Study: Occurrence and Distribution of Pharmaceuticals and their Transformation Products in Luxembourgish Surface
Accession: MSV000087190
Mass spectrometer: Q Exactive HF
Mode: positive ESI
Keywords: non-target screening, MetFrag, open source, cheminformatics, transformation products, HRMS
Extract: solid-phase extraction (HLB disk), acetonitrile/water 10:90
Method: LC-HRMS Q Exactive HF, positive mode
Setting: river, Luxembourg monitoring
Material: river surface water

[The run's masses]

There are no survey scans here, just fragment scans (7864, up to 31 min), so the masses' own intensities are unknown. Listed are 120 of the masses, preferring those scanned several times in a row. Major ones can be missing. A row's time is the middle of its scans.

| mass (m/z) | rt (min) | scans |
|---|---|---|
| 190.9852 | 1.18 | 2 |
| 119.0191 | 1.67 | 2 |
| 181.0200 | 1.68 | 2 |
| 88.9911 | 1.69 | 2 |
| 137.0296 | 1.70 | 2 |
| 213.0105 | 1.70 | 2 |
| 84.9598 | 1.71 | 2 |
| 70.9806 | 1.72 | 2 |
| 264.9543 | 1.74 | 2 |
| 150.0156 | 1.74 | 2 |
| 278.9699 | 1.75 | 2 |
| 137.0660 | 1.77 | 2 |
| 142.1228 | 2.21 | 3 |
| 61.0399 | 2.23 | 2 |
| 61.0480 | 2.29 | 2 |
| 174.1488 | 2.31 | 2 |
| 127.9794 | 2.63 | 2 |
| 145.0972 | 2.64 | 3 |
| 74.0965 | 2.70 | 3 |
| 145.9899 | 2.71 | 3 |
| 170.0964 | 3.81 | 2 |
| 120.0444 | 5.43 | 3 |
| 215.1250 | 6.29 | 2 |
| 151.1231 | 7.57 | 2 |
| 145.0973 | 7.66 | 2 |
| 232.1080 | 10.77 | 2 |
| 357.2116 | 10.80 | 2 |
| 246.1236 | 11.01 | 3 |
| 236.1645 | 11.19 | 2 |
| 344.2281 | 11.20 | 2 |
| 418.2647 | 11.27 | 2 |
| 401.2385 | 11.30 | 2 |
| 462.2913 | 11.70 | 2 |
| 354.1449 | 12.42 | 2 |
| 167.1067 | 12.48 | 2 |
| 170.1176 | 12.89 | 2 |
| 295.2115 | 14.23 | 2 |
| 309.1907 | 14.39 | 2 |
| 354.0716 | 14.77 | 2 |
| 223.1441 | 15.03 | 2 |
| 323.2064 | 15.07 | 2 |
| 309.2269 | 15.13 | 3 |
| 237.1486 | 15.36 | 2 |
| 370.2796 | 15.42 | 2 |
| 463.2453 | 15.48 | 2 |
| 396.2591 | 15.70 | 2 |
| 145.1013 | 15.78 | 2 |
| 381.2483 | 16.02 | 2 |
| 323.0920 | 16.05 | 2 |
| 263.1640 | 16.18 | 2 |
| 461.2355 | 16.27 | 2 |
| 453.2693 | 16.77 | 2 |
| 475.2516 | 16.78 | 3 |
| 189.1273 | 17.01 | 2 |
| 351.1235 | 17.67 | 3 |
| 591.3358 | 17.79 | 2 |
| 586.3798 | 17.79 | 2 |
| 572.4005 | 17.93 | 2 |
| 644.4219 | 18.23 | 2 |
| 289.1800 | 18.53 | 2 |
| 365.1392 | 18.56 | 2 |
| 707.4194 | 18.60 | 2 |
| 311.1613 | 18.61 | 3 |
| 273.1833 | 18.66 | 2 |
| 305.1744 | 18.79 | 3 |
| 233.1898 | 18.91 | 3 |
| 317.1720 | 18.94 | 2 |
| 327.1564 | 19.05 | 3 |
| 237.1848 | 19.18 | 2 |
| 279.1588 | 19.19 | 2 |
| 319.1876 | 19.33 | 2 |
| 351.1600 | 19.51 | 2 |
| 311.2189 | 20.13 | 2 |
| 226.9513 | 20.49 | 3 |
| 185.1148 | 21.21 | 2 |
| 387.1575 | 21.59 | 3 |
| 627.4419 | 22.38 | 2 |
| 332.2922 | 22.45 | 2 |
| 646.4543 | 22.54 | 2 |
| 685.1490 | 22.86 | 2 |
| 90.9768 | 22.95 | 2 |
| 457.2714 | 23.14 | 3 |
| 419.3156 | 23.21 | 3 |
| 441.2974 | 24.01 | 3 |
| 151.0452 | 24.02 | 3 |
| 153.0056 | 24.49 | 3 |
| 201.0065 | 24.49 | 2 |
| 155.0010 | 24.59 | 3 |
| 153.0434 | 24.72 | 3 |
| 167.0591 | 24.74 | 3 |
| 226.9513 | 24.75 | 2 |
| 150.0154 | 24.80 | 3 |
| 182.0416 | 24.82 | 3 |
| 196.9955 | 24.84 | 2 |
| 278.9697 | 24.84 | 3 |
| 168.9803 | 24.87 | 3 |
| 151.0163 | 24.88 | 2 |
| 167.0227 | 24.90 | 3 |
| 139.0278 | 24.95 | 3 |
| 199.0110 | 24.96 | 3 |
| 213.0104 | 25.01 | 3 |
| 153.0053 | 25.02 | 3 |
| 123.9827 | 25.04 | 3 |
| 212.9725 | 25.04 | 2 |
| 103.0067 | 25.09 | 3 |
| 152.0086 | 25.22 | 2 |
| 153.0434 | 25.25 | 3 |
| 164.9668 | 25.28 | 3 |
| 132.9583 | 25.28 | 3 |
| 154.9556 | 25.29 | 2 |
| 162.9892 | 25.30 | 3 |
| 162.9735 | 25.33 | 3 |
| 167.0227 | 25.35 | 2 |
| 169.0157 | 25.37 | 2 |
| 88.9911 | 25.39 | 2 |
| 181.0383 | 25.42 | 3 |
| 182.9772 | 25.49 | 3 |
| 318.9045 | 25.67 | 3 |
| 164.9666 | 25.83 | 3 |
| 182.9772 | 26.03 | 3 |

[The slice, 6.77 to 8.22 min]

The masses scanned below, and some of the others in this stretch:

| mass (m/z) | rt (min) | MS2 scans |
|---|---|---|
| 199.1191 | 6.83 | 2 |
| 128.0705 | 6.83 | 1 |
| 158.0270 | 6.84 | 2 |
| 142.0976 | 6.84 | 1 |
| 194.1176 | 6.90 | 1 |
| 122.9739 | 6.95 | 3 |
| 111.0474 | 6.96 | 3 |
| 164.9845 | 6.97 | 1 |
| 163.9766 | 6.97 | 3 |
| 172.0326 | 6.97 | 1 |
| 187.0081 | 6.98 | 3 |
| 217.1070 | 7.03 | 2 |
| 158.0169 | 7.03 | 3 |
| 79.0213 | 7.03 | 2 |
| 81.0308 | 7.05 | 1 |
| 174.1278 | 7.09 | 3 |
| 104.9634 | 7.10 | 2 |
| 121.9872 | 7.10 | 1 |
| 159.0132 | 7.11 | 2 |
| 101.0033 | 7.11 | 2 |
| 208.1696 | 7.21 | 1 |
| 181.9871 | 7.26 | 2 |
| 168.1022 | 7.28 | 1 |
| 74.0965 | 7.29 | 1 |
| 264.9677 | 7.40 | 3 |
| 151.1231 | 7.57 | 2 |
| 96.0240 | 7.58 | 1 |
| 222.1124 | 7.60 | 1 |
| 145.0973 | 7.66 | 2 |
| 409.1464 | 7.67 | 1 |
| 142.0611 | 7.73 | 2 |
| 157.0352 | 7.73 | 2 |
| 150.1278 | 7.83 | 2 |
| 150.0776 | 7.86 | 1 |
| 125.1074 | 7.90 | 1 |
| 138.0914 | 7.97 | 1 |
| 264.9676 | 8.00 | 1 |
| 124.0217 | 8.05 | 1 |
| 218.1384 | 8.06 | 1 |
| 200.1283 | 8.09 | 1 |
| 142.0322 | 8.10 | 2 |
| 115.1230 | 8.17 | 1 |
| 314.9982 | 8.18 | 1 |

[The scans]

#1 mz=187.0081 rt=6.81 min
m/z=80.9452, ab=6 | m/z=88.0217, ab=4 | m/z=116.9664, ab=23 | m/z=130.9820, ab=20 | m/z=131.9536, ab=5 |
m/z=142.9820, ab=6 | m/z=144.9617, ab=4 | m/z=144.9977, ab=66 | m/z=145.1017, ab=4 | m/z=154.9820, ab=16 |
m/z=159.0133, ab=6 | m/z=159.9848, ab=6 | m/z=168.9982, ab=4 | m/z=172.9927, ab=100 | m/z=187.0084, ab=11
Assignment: Mass differences fit CH4O to 154.9820, C2H2O to 144.9977. No formula scored well. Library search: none.

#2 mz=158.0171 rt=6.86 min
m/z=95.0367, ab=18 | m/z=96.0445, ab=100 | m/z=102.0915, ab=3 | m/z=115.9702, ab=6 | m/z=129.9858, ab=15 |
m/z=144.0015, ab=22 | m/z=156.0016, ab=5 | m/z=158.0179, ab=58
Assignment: Mass differences fit C2H4 to 129.9858. No formula scored well. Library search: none.

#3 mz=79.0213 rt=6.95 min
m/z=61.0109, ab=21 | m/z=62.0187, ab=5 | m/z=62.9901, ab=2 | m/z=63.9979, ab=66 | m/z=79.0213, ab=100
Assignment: Mass differences fit H2O to 61.0109. Dimethyl sulfoxide, C[S+](C)[O-]; C2H6OS, [M+H]+. No standard was run. Confidence 0.90.
Ranked candidates for C2H6OS [M+H]+: Dimethyl sulfoxide, C[S+](C)[O-] 0.90 | other 0.10

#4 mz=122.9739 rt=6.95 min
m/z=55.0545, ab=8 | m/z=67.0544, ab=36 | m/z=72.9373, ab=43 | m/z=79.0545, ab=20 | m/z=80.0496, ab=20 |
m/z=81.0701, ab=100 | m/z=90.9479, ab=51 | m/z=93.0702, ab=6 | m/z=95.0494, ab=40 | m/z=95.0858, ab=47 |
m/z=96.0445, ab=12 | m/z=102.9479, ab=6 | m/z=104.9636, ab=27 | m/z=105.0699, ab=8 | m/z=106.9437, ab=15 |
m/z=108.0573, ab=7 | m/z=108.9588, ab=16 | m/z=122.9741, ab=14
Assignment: Mass differences fit H2O to 104.9636, CH4O to 90.9479. No formula scored well. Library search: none.

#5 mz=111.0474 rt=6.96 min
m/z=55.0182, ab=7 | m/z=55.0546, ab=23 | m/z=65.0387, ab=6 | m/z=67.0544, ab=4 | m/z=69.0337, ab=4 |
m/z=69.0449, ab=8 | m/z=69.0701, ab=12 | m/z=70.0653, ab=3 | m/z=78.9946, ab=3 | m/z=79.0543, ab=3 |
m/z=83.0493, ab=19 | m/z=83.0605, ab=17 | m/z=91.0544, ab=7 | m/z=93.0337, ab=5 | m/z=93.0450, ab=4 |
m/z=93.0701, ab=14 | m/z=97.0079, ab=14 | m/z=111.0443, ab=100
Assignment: No formula scored well. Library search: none.

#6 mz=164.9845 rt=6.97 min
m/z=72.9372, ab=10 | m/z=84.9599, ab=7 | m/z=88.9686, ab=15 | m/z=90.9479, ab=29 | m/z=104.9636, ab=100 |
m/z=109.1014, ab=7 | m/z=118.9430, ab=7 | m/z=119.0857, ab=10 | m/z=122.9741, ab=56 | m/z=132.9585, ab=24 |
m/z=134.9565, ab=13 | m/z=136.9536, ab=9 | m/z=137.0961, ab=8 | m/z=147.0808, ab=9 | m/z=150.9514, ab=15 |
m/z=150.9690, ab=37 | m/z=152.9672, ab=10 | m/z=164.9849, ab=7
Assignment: Likely inorganic or metal-containing ion. Confidence 0.80.

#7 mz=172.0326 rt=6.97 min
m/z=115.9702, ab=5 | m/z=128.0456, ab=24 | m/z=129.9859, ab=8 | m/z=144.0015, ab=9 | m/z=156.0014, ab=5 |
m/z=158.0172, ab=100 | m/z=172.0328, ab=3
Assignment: Likely metal adduct ion. Confidence 0.56.

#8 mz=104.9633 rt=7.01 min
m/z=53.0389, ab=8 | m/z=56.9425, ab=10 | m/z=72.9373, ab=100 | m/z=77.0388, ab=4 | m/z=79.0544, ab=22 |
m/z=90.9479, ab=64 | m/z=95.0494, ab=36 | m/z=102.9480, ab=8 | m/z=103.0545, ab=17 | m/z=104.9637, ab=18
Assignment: Likely iron adduct ion: FeCH5O2+. Confidence 0.97.

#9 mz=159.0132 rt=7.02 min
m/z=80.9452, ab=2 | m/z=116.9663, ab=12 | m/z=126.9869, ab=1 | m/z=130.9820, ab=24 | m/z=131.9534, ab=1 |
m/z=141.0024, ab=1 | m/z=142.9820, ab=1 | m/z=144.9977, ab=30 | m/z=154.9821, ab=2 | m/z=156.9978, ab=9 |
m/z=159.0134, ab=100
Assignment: Likely inorganic or metal-containing ion. This scan alone may not settle the call. Confidence 0.78.

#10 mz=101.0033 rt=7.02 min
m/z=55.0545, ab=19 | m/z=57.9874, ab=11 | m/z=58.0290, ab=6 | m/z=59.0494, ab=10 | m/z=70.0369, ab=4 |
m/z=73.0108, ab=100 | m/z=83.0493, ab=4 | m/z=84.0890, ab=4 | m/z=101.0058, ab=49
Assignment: Best ion formula, uncertain: C2H6NaOS+. This ion alone may not settle the call.

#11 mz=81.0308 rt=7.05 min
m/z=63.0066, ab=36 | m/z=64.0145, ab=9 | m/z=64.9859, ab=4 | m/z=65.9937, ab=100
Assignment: Best ion formula, uncertain: C3H6NaO+. This ion alone may not settle the call.

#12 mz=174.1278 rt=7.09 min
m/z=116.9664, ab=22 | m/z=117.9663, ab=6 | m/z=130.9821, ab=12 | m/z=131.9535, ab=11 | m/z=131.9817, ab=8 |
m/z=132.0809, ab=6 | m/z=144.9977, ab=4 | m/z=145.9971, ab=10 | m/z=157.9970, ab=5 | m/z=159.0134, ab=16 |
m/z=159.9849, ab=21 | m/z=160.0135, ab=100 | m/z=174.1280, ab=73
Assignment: Best ion formula, uncertain: C12H16N+. This spectrum alone may not be enough to confirm it. Some main peaks are unassigned, so the spectrum may be mixed.

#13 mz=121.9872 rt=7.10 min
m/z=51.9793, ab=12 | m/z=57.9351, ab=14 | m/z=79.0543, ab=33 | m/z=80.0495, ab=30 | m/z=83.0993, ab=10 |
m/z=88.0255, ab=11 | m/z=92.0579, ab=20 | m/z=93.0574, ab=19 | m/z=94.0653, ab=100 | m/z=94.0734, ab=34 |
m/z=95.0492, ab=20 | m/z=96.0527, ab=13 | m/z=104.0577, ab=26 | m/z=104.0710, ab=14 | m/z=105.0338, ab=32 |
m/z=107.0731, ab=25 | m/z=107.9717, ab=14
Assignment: No formula scored well. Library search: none.

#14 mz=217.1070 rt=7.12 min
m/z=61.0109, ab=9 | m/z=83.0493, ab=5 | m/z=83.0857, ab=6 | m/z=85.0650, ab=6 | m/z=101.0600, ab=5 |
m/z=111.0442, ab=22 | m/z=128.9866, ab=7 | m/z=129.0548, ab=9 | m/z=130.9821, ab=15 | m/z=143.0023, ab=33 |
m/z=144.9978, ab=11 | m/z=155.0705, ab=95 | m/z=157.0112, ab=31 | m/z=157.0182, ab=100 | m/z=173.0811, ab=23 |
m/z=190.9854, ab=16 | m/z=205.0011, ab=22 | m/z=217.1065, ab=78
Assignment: Composition C10H17O5+; not identified further. This scan alone may not settle the call.

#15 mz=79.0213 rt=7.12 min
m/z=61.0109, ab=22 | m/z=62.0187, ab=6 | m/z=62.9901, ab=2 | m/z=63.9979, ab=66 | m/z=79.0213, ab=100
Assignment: Mass differences fit H2O to 61.0109. Dimethyl sulfoxide, C[S+](C)[O-]; C2H6OS, [M+H]+. No standard was run. Confidence 0.90.
Ranked candidates for C2H6OS [M+H]+: Dimethyl sulfoxide, C[S+](C)[O-] 0.90 | other 0.10

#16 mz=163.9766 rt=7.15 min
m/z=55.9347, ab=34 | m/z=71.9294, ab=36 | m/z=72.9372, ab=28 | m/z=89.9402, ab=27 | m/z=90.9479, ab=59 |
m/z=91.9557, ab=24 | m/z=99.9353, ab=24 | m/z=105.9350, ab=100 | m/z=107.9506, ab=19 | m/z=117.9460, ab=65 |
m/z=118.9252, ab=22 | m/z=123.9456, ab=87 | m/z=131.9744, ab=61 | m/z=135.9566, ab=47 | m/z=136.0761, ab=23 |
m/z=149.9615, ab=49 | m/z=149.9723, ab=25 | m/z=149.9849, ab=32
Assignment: Likely inorganic or metal-containing ion. Confidence 0.80.

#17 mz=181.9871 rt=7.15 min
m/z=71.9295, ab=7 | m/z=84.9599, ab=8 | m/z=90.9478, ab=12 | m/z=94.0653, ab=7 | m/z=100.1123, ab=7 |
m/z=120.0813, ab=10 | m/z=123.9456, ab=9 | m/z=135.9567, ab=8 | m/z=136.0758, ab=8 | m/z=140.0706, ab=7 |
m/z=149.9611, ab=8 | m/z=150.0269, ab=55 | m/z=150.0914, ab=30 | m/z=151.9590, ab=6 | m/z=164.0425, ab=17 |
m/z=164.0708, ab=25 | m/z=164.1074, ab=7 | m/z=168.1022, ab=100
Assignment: Likely iron adduct ion: FeC3H10O5+. This scan alone may not settle the call. Confidence 0.95.

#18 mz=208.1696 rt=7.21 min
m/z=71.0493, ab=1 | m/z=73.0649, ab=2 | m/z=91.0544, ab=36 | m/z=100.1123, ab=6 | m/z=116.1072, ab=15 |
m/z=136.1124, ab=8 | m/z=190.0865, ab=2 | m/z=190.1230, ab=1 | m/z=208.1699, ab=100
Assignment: Composition C13H22NO+; not identified further. Confidence 1.00. Class: Benzene and substituted derivatives.
Ranked candidates for C13H22NO [M]+: C[N+](C)(CCCCO)Cc1ccccc1 (in silico) 0.14 | CCC(O)C[N+](C)(C)Cc1ccccc1 (in silico) 0.08 | other 0.78

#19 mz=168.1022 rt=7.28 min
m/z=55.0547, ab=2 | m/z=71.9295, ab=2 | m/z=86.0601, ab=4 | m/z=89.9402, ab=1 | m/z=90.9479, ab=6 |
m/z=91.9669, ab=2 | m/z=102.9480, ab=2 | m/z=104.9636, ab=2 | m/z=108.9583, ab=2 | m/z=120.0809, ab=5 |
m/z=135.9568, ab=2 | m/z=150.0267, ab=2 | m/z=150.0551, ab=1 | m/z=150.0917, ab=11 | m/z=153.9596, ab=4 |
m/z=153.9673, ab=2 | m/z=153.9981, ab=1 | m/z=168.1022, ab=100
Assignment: Mass differences fit H2O to 150.0917. Assigned product ions: 150.0917 C9H12NO+, 120.0809 C8H10N+. Likely formula C9H13NO2 ([M+H]+, ion C9H14NO2+).

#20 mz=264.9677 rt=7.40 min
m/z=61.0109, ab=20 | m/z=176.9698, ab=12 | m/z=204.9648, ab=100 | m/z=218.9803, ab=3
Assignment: Likely inorganic or metal-containing ion. Confidence 0.80.

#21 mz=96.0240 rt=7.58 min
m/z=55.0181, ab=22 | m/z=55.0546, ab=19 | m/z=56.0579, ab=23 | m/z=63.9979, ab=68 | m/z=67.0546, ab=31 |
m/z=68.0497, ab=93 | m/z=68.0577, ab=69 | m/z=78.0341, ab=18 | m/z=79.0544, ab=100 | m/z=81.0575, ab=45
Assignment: Mass differences fit CH4O to 63.9979. No formula scored well. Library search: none.

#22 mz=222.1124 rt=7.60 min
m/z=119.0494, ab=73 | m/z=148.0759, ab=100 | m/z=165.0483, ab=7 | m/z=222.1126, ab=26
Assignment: Fragment formulas: 148.0759 C9H10NO+, 119.0494 C8H7O+. Likely formula C12H15NO3 ([M+H]+, ion C12H16NO3+). Confidence 0.95.

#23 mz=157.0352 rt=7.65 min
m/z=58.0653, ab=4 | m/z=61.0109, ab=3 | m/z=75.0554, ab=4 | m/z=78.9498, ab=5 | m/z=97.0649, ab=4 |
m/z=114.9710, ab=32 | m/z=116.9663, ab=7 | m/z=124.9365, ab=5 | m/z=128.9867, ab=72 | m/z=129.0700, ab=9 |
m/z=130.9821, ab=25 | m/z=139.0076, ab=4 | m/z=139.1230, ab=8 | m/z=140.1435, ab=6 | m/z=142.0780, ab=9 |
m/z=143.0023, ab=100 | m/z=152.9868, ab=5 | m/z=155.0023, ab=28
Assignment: Best ion formula, uncertain: C4H13O2S2+. This ion alone may not settle the call.

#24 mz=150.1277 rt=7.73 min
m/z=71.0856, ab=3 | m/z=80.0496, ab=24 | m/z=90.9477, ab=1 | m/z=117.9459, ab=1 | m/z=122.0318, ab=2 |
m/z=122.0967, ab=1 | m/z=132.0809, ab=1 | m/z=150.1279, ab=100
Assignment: Peaks explained: 80.0496 C5H6N+, 71.0856 C5H11+. Composition C10H16N+; not identified further. Confidence 0.99.
Ranked candidates for C10H16N [M]+: 1-pentylpyridin-1-ium, CCCCC[n+]1ccccc1 0.16 | 1-(3-methylbutyl)pyridin-1-ium, CC(C)CC[n+]1ccccc1 0.11 | 1-(2-methylbutyl)pyridin-1-ium, CCC(C)C[n+]1ccccc1 0.04 | other 0.69

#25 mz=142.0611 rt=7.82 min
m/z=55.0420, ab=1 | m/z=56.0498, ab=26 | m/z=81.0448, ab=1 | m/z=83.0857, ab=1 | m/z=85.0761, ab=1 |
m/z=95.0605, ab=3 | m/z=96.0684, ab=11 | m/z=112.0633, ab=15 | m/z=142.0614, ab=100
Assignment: Assigned product ions: 81.0448 C4H5N2+, 56.0498 C3H6N+. Level 2: dimetridazole | C5H7N3O2 | [M+H]+ | n1(C)c([N+](=O)[O-])cnc1C Stereochemistry is not determined. Belongs to Organoheterocyclic compounds > Azoles.

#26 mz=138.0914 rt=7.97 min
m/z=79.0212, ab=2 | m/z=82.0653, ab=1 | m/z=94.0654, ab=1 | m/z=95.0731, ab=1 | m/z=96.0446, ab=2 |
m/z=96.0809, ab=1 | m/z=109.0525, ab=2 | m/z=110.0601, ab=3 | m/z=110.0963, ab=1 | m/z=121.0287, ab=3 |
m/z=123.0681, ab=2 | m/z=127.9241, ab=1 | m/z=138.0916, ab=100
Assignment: Assigned product ions: 110.0601 C6H8NO+, 96.0446 C5H6NO+. Composition C8H12NO+; not identified further. Confidence 1.00. Class: Pyridines and derivatives.
Ranked candidates for C8H11NO [M+H]+: 2-Ethyl-3-hydroxy-6-methylpyridine, CCc1nc(C)ccc1O 0.48 | 2-propyl-3H-pyridin-4-one, CCCC1=NC=CC(=O)C1 0.05 | 2-ethyl-1-methylpyridin-4-one, CCc1cc(=O)ccn1C 0.03 | other 0.44

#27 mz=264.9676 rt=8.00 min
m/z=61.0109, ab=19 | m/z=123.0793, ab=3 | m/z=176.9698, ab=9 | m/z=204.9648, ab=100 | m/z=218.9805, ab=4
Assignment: Likely inorganic or metal-containing ion. Confidence 0.80.

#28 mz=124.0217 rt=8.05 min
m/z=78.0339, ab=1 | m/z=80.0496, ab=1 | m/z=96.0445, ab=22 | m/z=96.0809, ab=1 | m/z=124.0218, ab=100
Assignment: Composition C6H6NS+; not identified further. This ion alone may not settle the call.

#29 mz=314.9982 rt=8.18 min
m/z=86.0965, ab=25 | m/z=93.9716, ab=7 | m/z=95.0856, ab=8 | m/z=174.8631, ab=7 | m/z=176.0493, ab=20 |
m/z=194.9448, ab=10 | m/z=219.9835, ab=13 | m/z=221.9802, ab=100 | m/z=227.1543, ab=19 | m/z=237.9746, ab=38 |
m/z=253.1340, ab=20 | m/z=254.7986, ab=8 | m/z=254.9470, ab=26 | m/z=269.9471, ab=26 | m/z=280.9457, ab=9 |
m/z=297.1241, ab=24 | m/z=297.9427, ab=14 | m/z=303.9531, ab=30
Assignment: Likely inorganic or metal-containing ion. Confidence 0.65.

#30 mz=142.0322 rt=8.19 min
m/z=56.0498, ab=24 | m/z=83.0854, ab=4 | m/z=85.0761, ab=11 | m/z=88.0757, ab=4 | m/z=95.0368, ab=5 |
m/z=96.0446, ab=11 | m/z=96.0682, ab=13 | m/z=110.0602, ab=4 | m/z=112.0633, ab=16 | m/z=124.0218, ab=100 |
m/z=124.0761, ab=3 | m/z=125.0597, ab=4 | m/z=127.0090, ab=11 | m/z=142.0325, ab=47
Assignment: Fragment formulas: 124.0218 C6H6NS+, 110.0602 C6H8NO+, 96.0446 C5H6NO+, 56.0498 C3H6N+. Composition C6H8NOS+; not identified further. Confidence 1.00.

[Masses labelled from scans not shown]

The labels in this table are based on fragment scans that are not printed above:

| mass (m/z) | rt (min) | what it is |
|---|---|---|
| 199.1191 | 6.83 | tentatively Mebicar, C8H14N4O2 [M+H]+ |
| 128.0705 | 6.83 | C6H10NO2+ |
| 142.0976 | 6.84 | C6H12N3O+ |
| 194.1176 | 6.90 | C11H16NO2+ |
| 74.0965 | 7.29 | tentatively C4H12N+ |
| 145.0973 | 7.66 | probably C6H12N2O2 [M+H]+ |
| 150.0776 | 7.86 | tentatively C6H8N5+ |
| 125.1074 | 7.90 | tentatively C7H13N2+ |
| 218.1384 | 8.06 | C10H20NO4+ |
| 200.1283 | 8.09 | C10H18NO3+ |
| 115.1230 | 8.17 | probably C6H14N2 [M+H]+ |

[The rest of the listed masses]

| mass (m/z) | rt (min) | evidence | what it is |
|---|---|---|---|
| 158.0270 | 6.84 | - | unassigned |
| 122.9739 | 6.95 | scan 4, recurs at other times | unassigned (perhaps background, or a peak's tail) |
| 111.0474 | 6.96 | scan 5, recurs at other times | unassigned (perhaps background, or a peak's tail) |
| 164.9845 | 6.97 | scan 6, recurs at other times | probably an inorganic or metal-containing ion (perhaps background, or a peak's tail) |
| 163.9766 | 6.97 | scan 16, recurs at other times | probably an inorganic or metal-containing ion (perhaps background, or a peak's tail) |
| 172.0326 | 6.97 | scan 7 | probably a metal adduct ion |
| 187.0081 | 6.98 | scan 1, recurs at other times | unassigned (perhaps background, or a peak's tail) |
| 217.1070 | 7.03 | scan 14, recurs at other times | probably C10H17O5+ (perhaps background, or a peak's tail) |
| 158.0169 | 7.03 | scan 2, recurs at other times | unassigned (perhaps background, or a peak's tail) |
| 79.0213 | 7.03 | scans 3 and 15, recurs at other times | Dimethyl sulfoxide, C2H6OS [M+H]+, usually a lab contaminant (perhaps background, or a peak's tail) |
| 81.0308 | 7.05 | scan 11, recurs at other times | tentatively C3H6NaO+ (perhaps background, or a peak's tail) |
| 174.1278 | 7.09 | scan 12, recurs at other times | tentatively C12H16N+ (the spectrum may be mixed) (perhaps background, or a peak's tail) |
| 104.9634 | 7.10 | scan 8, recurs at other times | probably an iron adduct ion (perhaps background, or a peak's tail) |
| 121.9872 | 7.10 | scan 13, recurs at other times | unassigned (perhaps background, or a peak's tail) |
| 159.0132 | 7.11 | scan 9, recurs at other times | probably an inorganic or metal-containing ion (perhaps background, or a peak's tail) |
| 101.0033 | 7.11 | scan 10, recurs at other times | tentatively C2H6NaOS+ (perhaps background, or a peak's tail) |
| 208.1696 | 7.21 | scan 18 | C13H22NO+ |
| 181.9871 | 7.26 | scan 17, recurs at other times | probably an iron adduct ion (perhaps background, or a peak's tail) |
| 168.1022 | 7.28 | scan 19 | probably C9H13NO2 [M+H]+ |
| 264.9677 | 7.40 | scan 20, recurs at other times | probably an inorganic or metal-containing ion (perhaps background, or a peak's tail) |
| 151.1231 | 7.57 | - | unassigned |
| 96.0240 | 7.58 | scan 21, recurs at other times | unassigned (perhaps background, or a peak's tail) |
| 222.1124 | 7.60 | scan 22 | probably C12H15NO3 [M+H]+ |
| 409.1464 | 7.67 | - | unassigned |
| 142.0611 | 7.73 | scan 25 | putatively dimetridazole, C5H7N3O2 [M+H]+ |
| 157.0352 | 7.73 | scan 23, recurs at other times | tentatively C4H13O2S2+ (perhaps background, or a peak's tail) |
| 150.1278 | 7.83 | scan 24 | C10H16N+ |
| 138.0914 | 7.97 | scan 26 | C8H12NO+ |
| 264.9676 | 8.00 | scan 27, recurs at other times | probably an inorganic or metal-containing ion (perhaps background, or a peak's tail) |
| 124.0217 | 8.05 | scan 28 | probably C6H6NS+ |
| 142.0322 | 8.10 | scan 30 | C6H8NOS+ |
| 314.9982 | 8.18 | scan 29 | probably an inorganic or metal-containing ion |